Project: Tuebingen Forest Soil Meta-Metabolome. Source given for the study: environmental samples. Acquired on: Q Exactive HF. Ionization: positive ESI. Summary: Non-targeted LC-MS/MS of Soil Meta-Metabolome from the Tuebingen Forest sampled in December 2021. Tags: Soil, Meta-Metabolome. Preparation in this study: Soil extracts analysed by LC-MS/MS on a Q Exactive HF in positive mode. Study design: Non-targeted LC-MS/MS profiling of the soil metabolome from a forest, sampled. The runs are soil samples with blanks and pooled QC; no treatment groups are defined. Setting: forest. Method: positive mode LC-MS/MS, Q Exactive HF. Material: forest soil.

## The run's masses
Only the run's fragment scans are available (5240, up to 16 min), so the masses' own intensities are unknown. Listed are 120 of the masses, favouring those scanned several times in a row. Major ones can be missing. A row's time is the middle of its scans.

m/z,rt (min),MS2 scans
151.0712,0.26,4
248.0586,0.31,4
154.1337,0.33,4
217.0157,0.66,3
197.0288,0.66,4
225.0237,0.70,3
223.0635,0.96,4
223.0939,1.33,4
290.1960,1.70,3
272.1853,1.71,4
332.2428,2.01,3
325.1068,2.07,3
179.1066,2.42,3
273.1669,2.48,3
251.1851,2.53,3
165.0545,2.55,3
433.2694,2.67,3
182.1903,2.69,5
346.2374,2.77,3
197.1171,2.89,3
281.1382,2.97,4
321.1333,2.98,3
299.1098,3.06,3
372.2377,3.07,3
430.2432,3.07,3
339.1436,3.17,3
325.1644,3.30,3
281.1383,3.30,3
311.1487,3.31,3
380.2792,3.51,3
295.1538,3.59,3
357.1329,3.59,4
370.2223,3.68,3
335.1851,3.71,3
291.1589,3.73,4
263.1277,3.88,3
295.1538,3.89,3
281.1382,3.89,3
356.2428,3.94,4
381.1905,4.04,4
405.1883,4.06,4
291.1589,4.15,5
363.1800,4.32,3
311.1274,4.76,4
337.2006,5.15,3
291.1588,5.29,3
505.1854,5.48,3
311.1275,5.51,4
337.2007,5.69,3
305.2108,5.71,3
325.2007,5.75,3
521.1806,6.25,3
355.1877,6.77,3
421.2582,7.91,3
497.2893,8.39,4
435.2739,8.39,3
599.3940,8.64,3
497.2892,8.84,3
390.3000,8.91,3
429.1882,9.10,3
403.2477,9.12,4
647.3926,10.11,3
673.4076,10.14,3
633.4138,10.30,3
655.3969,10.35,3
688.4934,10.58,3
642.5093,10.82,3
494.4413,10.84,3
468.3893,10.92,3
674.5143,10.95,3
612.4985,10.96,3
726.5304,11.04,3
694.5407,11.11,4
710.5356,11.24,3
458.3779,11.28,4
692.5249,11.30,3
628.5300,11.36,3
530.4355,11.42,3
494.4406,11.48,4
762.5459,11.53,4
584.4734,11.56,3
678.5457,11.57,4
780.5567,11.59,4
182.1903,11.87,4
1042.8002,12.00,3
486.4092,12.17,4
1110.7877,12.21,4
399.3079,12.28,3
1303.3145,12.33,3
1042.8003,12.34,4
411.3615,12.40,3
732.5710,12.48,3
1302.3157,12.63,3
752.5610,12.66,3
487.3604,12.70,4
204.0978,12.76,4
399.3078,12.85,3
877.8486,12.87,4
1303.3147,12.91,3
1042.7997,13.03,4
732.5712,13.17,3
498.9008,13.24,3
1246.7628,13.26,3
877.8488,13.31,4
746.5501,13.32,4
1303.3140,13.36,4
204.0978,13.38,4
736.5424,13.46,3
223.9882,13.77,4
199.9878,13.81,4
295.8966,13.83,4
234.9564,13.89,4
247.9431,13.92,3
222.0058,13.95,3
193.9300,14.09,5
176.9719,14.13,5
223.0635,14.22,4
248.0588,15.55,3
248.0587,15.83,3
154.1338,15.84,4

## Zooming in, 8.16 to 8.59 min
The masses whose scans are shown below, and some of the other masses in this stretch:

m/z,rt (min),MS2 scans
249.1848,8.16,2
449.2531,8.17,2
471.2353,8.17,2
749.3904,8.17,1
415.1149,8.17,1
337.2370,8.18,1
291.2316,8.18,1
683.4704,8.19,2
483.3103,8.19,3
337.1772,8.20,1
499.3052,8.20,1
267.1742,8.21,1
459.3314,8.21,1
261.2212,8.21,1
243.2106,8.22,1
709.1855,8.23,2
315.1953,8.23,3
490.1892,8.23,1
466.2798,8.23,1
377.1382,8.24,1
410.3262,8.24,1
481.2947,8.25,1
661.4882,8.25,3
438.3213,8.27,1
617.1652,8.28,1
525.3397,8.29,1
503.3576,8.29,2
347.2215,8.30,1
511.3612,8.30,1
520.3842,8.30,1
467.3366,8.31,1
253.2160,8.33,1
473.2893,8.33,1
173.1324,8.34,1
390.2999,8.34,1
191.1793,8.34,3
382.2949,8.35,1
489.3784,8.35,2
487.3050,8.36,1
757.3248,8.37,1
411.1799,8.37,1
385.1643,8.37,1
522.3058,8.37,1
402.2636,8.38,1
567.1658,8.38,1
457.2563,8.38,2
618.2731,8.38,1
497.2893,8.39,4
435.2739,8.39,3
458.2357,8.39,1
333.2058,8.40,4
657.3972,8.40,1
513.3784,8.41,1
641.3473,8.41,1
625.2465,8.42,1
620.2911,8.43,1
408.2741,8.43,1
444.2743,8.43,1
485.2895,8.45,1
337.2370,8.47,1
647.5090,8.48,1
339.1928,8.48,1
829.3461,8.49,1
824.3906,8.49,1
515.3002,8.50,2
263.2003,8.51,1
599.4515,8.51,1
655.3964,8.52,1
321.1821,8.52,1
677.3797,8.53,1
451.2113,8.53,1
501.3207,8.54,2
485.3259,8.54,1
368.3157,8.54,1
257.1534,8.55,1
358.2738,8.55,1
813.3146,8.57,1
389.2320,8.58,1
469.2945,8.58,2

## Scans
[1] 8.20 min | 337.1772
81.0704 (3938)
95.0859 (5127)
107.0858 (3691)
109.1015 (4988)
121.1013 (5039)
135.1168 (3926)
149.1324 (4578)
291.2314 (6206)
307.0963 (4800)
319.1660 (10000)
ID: C20H26NaO3+; most likely C20H26O3 as [M+Na]+. No structure assigned.
Peak assignments: 81.0704: C6H9+; 95.0859: C7H11+; 107.0858: C8H11+; 109.1015: C8H13+; 149.1324: C11H17+

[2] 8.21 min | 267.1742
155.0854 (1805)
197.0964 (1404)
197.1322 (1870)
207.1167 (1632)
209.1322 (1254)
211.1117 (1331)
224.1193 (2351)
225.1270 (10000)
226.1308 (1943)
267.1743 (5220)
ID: Composition C19H23O+; not identified further.
Peak assignments: 155.0854: C12H11+; 197.0964: C14H13O+ loss of C5H10; 197.1322: C15H17+ loss of C4H6O; 207.1167: C16H15+ loss of C3H8O; 209.1322: C16H17+ loss of C3H6O; 211.1117: C15H15O+ loss of C4H8; 224.1193: C16H16O+•; 225.1270: C16H17O+ loss of C3H6; 267.1743: C19H23O+ precursor

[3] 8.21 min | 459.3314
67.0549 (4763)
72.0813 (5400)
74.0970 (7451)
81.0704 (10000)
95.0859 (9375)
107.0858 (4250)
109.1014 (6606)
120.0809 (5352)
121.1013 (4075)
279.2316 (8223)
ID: By mass alone: 120.0809 C8H10N+, 109.1014 C8H13+, 107.0858 C8H11+, 95.0859 C7H11+, 81.0704 C6H9+, 74.0970 C4H12N+.

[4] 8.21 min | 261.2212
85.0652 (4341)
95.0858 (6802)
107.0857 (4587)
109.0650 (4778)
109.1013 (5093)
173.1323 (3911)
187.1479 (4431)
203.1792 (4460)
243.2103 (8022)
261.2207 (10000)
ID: Composition C18H29O+; not identified further. A better scan would help confirm this.
Peak assignments: 85.0652: C5H9O+; 95.0858: C7H11+; 107.0857: C8H11+; 109.0650: C7H9O+; 109.1013: C8H13+; 187.1479: C14H19+ loss of C4H10O; 203.1792: C15H23+ loss of C3H6O; 243.2103: C18H27+ loss of H2O; 261.2207: C18H29O+ precursor

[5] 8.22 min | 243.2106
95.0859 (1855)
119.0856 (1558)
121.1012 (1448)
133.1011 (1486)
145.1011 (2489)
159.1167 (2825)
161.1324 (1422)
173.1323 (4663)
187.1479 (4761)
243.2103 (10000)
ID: Composition C18H27+; not identified further.
Peak assignments: 95.0859: C7H11+; 119.0856: C9H11+; 161.1324: C12H17+ loss of C6H10; 187.1479: C14H19+ loss of C4H8; 243.2103: C18H27+ precursor

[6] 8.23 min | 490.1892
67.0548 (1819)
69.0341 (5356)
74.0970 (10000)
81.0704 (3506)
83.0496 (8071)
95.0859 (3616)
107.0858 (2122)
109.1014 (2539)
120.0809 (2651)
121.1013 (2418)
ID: By mass alone: 120.0809 C8H10N+, 109.1014 C8H13+, 107.0858 C8H11+, 95.0859 C7H11+, 83.0496 C5H7O+, 81.0704 C6H9+, 74.0970 C4H12N+.

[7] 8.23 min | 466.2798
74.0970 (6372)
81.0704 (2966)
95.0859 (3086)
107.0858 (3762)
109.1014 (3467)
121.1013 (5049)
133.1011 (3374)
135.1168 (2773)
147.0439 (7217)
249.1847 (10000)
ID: Composition C25H40NO7+; not identified further.
Peak assignments: 81.0704: C6H9+; 95.0859: C7H11+; 107.0858: C8H11+; 109.1014: C8H13+; 147.0439: C9H7O2+; 249.1847: C16H25O2+

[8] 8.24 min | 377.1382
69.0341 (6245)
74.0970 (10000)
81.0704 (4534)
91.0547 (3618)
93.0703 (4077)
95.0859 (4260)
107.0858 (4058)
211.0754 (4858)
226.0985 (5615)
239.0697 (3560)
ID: By mass alone: 107.0858 C8H11+, 95.0859 C7H11+, 93.0703 C7H9+, 91.0547 C7H7+.

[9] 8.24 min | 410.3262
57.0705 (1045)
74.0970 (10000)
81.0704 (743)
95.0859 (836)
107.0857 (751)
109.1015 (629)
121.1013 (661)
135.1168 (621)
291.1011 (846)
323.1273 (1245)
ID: Composition C24H44NO4+; not identified further.
Peak assignments: 57.0705: C4H9+; 81.0704: C6H9+; 95.0859: C7H11+; 107.0857: C8H11+; 109.1015: C8H13+

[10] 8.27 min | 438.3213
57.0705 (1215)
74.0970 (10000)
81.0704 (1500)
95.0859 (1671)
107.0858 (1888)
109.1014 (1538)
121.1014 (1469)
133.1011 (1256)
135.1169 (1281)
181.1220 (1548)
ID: Composition C25H44NO5+; not identified further.
Peak assignments: 57.0705: C4H9+; 81.0704: C6H9+; 95.0859: C7H11+; 107.0858: C8H11+; 109.1014: C8H13+; 181.1220: C11H17O2+

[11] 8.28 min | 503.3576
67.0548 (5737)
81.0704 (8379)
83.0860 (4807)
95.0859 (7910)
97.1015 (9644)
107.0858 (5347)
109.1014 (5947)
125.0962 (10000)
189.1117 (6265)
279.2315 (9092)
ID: C27H51O8+; most likely C27H50O8 as [M+H]+. No structure assigned.
Peak assignments: 67.0548: C5H7+; 81.0704: C6H9+; 83.0860: C6H11+; 95.0859: C7H11+; 97.1015: C7H13+; 107.0858: C8H11+; 109.1014: C8H13+; 125.0962: C8H13O+; 189.1117: C9H17O4+; 279.2315: C18H31O2+

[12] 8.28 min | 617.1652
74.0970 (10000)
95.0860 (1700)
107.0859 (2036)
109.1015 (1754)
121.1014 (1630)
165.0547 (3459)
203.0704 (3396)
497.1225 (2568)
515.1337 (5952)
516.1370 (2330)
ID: By mass alone: 109.1015 C8H13+, 107.0859 C8H11+, 95.0860 C7H11+.

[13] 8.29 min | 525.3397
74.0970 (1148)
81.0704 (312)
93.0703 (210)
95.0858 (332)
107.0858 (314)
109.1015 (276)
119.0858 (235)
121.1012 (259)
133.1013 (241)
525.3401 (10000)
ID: Comes out with scan 11, and the two masses fit one molecule, C27H50O8, as [M+H]+ there and [M+Na]+ here. So this ion is probably C27H50NaO8+.
Peak assignments: 81.0704: C6H9+; 93.0703: C7H9+; 95.0858: C7H11+; 107.0858: C8H11+; 109.1015: C8H13+; 119.0858: C9H11+; 525.3401: C27H50NaO8+ precursor

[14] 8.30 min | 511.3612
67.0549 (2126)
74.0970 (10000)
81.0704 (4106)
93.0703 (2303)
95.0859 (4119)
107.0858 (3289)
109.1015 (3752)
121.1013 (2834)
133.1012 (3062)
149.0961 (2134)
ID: By mass alone: 109.1015 C8H13+, 107.0858 C8H11+, 95.0859 C7H11+, 93.0703 C7H9+, 81.0704 C6H9+.

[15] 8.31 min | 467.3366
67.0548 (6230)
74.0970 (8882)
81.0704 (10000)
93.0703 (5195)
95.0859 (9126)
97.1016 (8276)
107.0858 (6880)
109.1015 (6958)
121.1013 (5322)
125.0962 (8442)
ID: Appears at about the same time as scan 11, and together they fit one molecule, C27H50O8, as [M+H]+ there and [M+H-2H2O]+ here. The ion is then C27H47O6+.
Peak assignments: 67.0548: C5H7+; 81.0704: C6H9+; 93.0703: C7H9+; 95.0859: C7H11+; 97.1016: C7H13+; 107.0858: C8H11+; 109.1015: C8H13+; 125.0962: C8H13O+

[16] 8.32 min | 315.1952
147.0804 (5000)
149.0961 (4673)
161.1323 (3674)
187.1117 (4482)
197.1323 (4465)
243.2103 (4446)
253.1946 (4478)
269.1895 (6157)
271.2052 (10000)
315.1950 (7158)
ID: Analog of 9-hydroxy-1,4a-dimethyl-7-propan-2-yl-2,3,4,9,10,10a-hexahydrophenanthrene-1-carboxylic acid (CC(C)c1ccc2c(c1)C(O)CC1C(C)(C(=O)O)CCCC21C); mass difference -2.0157, -H2. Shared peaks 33, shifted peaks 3. That gives C20H26O3 ([M+H]+). Treat the relationship as a lead only.
Peak assignments: 161.1323: C12H17+; 187.1117: C13H15O+; 197.1323: C15H17+; 253.1946: C19H25+ loss of CH2O3; 269.1895: C19H25O+ loss of CH2O2; 271.2052: C19H27O+ loss of CO2; 315.1950: C20H27O3+ precursor

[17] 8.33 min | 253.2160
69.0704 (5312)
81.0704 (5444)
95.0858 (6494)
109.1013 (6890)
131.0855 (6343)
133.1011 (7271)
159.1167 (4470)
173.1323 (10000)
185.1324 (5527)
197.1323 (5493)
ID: Composition C16H29O2+; not identified further.
Peak assignments: 69.0704: C5H9+; 81.0704: C6H9+; 95.0858: C7H11+; 109.1013: C8H13+

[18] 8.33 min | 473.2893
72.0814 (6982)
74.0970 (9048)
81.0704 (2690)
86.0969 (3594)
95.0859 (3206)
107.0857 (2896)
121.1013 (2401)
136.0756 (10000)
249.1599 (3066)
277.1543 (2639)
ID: By mass alone: 136.0756 C8H10NO+, 107.0857 C8H11+, 95.0859 C7H11+, 86.0969 C5H12N+, 81.0704 C6H9+, 74.0970 C4H12N+.

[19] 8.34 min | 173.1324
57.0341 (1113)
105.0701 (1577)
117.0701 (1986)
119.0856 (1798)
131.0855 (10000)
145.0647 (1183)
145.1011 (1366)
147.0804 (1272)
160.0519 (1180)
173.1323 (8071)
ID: Composition C13H17+; not identified further.
Peak assignments: 105.0701: C8H9+ loss of C5H8; 117.0701: C9H9+ loss of C4H8; 119.0856: C9H11+ loss of C4H6

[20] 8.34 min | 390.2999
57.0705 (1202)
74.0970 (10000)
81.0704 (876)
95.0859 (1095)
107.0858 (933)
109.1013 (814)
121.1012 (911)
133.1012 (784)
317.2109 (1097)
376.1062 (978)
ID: Composition C24H40NO3+; not identified further.
Peak assignments: 57.0705: C4H9+; 81.0704: C6H9+; 95.0859: C7H11+; 107.0858: C8H11+; 109.1013: C8H13+; 317.2109: C20H29O3+ loss of C4H11N

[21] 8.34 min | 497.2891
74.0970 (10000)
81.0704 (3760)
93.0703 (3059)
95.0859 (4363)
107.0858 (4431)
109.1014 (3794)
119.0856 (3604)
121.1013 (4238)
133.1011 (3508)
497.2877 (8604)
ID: By mass alone: 119.0856 C9H11+, 109.1014 C8H13+, 107.0858 C8H11+, 95.0859 C7H11+, 93.0703 C7H9+, 81.0704 C6H9+, 74.0970 C4H12N+.

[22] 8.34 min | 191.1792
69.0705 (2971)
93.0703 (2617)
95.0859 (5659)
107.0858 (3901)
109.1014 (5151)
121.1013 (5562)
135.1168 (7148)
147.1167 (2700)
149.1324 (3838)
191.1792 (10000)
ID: Composition C14H23+; not identified further.
Peak assignments: 69.0705: C5H9+; 93.0703: C7H9+ loss of C7H14; 95.0859: C7H11+ loss of C7H12; 107.0858: C8H11+ loss of C6H12; 109.1014: C8H13+ loss of C6H10; 149.1324: C11H17+ loss of C3H6; 191.1792: C14H23+ precursor

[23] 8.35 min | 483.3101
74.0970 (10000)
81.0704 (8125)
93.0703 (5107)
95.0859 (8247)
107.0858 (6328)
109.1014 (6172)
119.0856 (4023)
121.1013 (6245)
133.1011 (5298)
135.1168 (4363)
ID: Best ion formula, uncertain: C30H43O5+. This ion alone may not settle the call.
Peak assignments: 81.0704: C6H9+; 93.0703: C7H9+; 95.0859: C7H11+; 107.0858: C8H11+; 109.1014: C8H13+; 119.0856: C9H11+

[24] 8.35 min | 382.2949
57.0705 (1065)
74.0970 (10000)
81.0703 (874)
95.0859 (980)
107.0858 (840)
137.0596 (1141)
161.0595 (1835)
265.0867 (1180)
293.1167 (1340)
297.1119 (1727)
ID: Composition C22H40NO4+; not identified further.
Peak assignments: 57.0705: C4H9+; 81.0703: C6H9+; 95.0859: C7H11+; 107.0858: C8H11+; 137.0596: C8H9O2+; 161.0595: C10H9O2+

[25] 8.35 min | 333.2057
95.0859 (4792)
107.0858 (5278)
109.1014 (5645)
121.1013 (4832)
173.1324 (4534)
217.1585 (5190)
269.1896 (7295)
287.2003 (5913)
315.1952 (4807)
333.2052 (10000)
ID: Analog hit: 9-hydroxy-1,4a-dimethyl-7-propan-2-yl-2,3,4,9,10,10a-hexahydrophenanthrene-1-carboxylic acid | CC(C)c1ccc2c(c1)C(O)CC1C(C)(C(=O)O)CCCC21C | [M+H]+ | delta +15.9949 | +O. (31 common, 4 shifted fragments) So [M+H]+ of C20H28O4. Treat the relationship as a lead only.
Peak assignments: 95.0859: C7H11+; 107.0858: C8H11+; 109.1014: C8H13+; 269.1896: C19H25O+ loss of CH2O2 + H2O; 287.2003: C19H27O2+ loss of CH2O2; 315.1952: C20H27O3+ loss of H2O; 333.2052: C20H29O4+ precursor

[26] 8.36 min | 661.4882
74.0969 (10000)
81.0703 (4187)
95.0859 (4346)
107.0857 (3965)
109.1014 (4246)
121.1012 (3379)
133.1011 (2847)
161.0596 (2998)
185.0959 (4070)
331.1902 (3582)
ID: By mass alone: 109.1014 C8H13+, 107.0857 C8H11+, 95.0859 C7H11+, 81.0703 C6H9+, 74.0969 C4H12N+.

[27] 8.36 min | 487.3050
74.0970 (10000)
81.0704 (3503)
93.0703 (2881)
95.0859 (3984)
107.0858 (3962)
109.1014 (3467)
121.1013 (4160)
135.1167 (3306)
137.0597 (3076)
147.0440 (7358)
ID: Best ion formula, uncertain: C29H43O6+. This spectrum alone may not be enough to confirm it.
Peak assignments: 81.0704: C6H9+; 93.0703: C7H9+; 95.0859: C7H11+; 107.0858: C8H11+; 109.1014: C8H13+; 137.0597: C8H9O2+; 147.0440: C9H7O2+

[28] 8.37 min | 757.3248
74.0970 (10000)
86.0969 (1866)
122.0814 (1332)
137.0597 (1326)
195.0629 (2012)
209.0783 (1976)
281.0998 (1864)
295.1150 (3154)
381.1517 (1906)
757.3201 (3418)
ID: By mass alone: 137.0597 C8H9O2+, 122.0814 C4H12NO3+, 86.0969 C5H12N+.

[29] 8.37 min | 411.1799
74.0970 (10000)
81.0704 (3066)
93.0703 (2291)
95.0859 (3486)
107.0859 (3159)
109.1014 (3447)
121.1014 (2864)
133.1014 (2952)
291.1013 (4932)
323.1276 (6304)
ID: Best ion formula, uncertain: C24H27O6+.
Peak assignments: 81.0704: C6H9+; 93.0703: C7H9+; 95.0859: C7H11+; 107.0859: C8H11+; 109.1014: C8H13+; 291.1013: C19H15O3+; 323.1276: C20H19O4+ loss of C4H8O2

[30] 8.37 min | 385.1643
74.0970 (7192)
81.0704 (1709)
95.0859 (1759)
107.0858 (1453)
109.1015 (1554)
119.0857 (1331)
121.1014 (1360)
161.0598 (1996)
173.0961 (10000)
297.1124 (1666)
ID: By mass alone: 119.0857 C9H11+, 109.1015 C8H13+, 107.0858 C8H11+, 95.0859 C7H11+, 81.0704 C6H9+.

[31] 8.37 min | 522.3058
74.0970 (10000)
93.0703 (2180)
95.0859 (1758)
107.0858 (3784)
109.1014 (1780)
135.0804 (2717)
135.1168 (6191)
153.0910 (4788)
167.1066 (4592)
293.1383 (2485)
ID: Best ion formula, uncertain: C28H44NO8+.
Peak assignments: 74.0970: C4H12N+; 93.0703: C7H9+; 95.0859: C7H11+; 107.0858: C8H11+; 109.1014: C8H13+; 135.0804: C9H11O+; 153.0910: C9H13O2+; 167.1066: C10H15O2+; 293.1383: C16H21O5+

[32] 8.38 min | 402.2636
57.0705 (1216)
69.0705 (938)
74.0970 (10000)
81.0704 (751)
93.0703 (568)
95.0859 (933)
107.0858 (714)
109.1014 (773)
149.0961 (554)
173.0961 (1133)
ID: By mass alone: 109.1014 C8H13+, 107.0858 C8H11+, 95.0859 C7H11+, 93.0703 C7H9+, 81.0704 C6H9+.

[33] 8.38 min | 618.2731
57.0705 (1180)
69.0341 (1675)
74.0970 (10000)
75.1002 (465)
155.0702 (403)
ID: By mass alone: 74.0970 C4H12N+. Candidate ion formulas, none certain: C32H44NO9S+ 0.40.

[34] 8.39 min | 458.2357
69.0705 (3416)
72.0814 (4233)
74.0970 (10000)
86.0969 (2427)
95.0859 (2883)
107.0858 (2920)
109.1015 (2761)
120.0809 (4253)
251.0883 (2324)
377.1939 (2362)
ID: By mass alone: 120.0809 C8H10N+, 109.1015 C8H13+, 107.0858 C8H11+, 95.0859 C7H11+, 86.0969 C5H12N+.

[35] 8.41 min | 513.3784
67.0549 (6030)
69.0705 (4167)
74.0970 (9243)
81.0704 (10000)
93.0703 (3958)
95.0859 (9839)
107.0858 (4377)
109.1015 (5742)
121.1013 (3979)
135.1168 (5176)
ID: By mass alone: 109.1015 C8H13+, 107.0858 C8H11+, 95.0859 C7H11+, 93.0703 C7H9+, 81.0704 C6H9+.

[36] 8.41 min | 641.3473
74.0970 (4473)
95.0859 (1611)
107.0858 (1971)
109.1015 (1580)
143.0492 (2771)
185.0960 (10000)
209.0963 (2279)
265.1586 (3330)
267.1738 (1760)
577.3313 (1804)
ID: Losses from the precursor: CH2O2 + H2O to 577.3313. By mass alone: 109.1015 C8H13+, 107.0858 C8H11+, 95.0859 C7H11+.

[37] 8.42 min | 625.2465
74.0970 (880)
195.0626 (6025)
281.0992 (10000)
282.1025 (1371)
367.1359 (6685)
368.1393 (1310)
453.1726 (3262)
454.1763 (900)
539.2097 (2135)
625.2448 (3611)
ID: [M+Na]+ of C28H42O14; best candidate, uncertain: CC1CC(=O)OC(C)CC(=O)OC(C)CC(=O)OC(C)CC(=O)OC(C)CC(=O)OC(C)CC(=O)OC(C)CC(=O)O1.
Ranked candidates for C28H42O14 [M+Na]+: CC1CC(=O)OC(C)CC(=O)OC(C)CC(=O)OC(C)CC(=O)OC(C)CC(=O)OC(C)CC(=O)OC(C)CC(=O)O1, p=0.57; CCC1OC(=O)C(CC)OC(=O)C(CC)OC(=O)C(CC)OC(=O)C(CC)OC(=O)C(CC)OC(=O)C(CC)OC1=O, p=0.06; none of these, p=0.37
Peak assignments: 195.0626: C8H12NaO4+; 281.0992: C12H18NaO6+; 367.1359: C16H24NaO8+; 453.1726: C20H30NaO10+; 539.2097: C24H36NaO12+ loss of C4H6O2; 625.2448: C28H42NaO14+ precursor

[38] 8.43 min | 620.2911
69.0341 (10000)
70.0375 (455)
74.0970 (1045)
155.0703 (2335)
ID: Comes out with scan 37, and the two masses fit one molecule, C28H42O14, as [M+Na]+ there and [M+NH4]+ here. [M+NH4]+ of C28H42O14; best candidate, uncertain: CC1CC(=O)OC(C)CC(=O)OC(C)CC(=O)OC(C)CC(=O)OC(C)CC(=O)OC(C)CC(=O)OC(C)CC(=O)O1. This ion alone may not settle the call.
Peak assignments: 69.0341: C4H5O+; 155.0703: C8H11O3+

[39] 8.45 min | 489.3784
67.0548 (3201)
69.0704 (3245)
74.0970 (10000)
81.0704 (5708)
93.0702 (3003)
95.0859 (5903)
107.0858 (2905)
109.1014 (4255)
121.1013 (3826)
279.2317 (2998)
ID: By mass alone: 109.1014 C8H13+, 107.0858 C8H11+, 95.0859 C7H11+, 93.0702 C7H9+, 81.0704 C6H9+, 74.0970 C4H12N+.

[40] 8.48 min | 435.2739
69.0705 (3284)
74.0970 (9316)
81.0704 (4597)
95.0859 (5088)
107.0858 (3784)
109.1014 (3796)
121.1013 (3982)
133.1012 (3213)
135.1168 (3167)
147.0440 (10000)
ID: Best ion formula, uncertain: C25H39O6+. This ion alone may not settle the call.
Peak assignments: 69.0705: C5H9+; 81.0704: C6H9+; 95.0859: C7H11+; 107.0858: C8H11+; 109.1014: C8H13+; 147.0440: C9H7O2+

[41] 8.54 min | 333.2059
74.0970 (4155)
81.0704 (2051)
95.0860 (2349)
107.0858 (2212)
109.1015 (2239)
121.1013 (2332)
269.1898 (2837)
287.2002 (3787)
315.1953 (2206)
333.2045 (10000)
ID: C20H29O4+; most likely C20H28O4 as [M+H]+. No structure assigned.
Peak assignments: 81.0704: C6H9+; 95.0860: C7H11+; 107.0858: C8H11+; 109.1015: C8H13+; 269.1898: C19H25O+ loss of CH2O2 + H2O; 287.2002: C19H27O2+ loss of CH2O2; 315.1953: C20H27O3+ loss of H2O; 333.2045: C20H29O4+ precursor

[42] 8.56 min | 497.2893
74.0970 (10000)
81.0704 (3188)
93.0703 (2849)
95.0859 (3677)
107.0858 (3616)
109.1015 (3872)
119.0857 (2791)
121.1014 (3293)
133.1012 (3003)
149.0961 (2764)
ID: Best ion formula, uncertain: C30H41O6+. This ion alone may not settle the call.
Peak assignments: 81.0704: C6H9+; 93.0703: C7H9+; 95.0859: C7H11+; 107.0858: C8H11+; 109.1015: C8H13+; 119.0857: C9H11+

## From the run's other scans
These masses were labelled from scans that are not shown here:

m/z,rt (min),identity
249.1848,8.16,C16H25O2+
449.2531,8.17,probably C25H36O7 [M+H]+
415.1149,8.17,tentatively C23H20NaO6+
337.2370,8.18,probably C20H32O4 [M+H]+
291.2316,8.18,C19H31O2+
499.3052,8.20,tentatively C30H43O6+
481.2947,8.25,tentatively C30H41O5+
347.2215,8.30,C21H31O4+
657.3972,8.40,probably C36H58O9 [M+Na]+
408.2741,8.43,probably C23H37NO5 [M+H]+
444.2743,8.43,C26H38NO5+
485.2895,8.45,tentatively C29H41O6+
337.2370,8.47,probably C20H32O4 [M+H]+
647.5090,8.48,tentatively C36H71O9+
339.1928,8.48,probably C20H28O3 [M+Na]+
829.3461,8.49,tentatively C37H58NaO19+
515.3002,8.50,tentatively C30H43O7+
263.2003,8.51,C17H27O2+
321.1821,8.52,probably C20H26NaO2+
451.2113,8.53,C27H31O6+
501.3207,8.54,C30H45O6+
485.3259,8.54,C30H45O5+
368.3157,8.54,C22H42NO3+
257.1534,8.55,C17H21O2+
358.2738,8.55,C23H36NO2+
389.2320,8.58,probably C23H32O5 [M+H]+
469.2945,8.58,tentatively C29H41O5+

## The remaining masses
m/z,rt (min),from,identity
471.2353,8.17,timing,probably [M+Na]+ of the molecule that gives 449.2531 (C25H36O7)
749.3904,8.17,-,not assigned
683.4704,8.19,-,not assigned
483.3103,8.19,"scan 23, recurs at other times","tentatively C30H43O5+ (perhaps background, or a peak's tail)"
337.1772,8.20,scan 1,probably C20H26O3 [M+Na]+
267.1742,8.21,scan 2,C19H23O+
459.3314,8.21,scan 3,not assigned
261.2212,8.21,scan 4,probably C18H29O+
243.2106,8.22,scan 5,C18H27+
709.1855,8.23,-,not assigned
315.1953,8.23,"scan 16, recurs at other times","probably C20H26O3 [M+H]+ (perhaps background, or a peak's tail)"
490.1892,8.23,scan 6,not assigned
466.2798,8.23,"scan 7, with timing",probably [M+NH4]+ of the molecule that gives 449.2531 (C25H36O7)
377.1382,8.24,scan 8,not assigned
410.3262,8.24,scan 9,C24H44NO4+
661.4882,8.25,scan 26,not assigned
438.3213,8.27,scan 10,C25H44NO5+
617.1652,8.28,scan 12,not assigned
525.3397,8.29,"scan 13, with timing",probably [M+Na]+ of the molecule that gives 503.3576 (C27H50O8)
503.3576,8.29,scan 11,probably C27H50O8 [M+H]+
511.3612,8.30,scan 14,not assigned
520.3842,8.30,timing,probably [M+NH4]+ of the molecule that gives 503.3576 (C27H50O8)
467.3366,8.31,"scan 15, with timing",probably [M+H-2H2O]+ of the molecule that gives 503.3576 (C27H50O8)
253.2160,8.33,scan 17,C16H29O2+
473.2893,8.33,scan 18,not assigned
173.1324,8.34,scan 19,C13H17+
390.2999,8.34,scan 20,C24H40NO3+
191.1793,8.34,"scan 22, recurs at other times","C14H23+ (perhaps background, or a peak's tail)"
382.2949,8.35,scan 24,C22H40NO4+
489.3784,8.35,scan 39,not assigned
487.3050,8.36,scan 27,tentatively C29H43O6+
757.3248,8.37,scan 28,not assigned
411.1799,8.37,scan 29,tentatively C24H27O6+
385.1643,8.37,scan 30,not assigned
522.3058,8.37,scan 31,tentatively C28H44NO8+
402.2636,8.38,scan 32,not assigned
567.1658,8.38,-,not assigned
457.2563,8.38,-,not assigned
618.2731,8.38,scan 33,not assigned
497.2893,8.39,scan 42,tentatively C30H41O6+
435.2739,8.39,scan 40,tentatively C25H39O6+
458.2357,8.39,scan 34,not assigned
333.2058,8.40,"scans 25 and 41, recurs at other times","probably C20H28O4 [M+H]+ (perhaps background, or a peak's tail)"
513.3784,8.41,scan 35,not assigned
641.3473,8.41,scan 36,not assigned
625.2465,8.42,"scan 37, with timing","probably [M+Na]+ of the molecule that gives 620.2911 (C28H42O14), usually a lab contaminant"
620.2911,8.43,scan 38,"tentatively CC1CC(=O)OC(C)CC(=O)OC(C)CC(=O)OC(C)CC(=O)OC(C)CC(=O)OC(C)CC(=O)OC(C)CC(=O)O1, C28H42O14 [M+NH4]+, usually a lab contaminant"
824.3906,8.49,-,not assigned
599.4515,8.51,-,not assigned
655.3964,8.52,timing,probably [2M+Na]+ of the molecule that gives 339.1928 (C20H28O3)
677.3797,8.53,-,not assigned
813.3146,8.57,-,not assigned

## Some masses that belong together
- At 8.17 min, 3 masses probably come from one molecule, C25H36O7: 449.2531 [M+H]+, 471.2353 [M+Na]+ and 466.2798 [M+NH4]+.
- At 8.29 min, 4 masses probably come from one molecule, C27H50O8: 503.3576 [M+H]+, 525.3397 [M+Na]+, 520.3842 [M+NH4]+ and 467.3366 [M+H-2H2O]+.
- At 8.43 min, 2 masses probably come from one molecule, tentatively CC1CC(=O)OC(C)CC(=O)OC(C)CC(=O)OC(C)CC(=O)OC(C)CC(=O)OC(C)CC(=O)OC(C)CC(=O)O1 (C28H42O14), usually a lab contaminant: 620.2911 [M+NH4]+ and 625.2465 [M+Na]+.
- At 8.48 min, 2 masses probably come from one molecule, C20H28O3: 339.1928 [M+Na]+ and 655.3964 [2M+Na]+.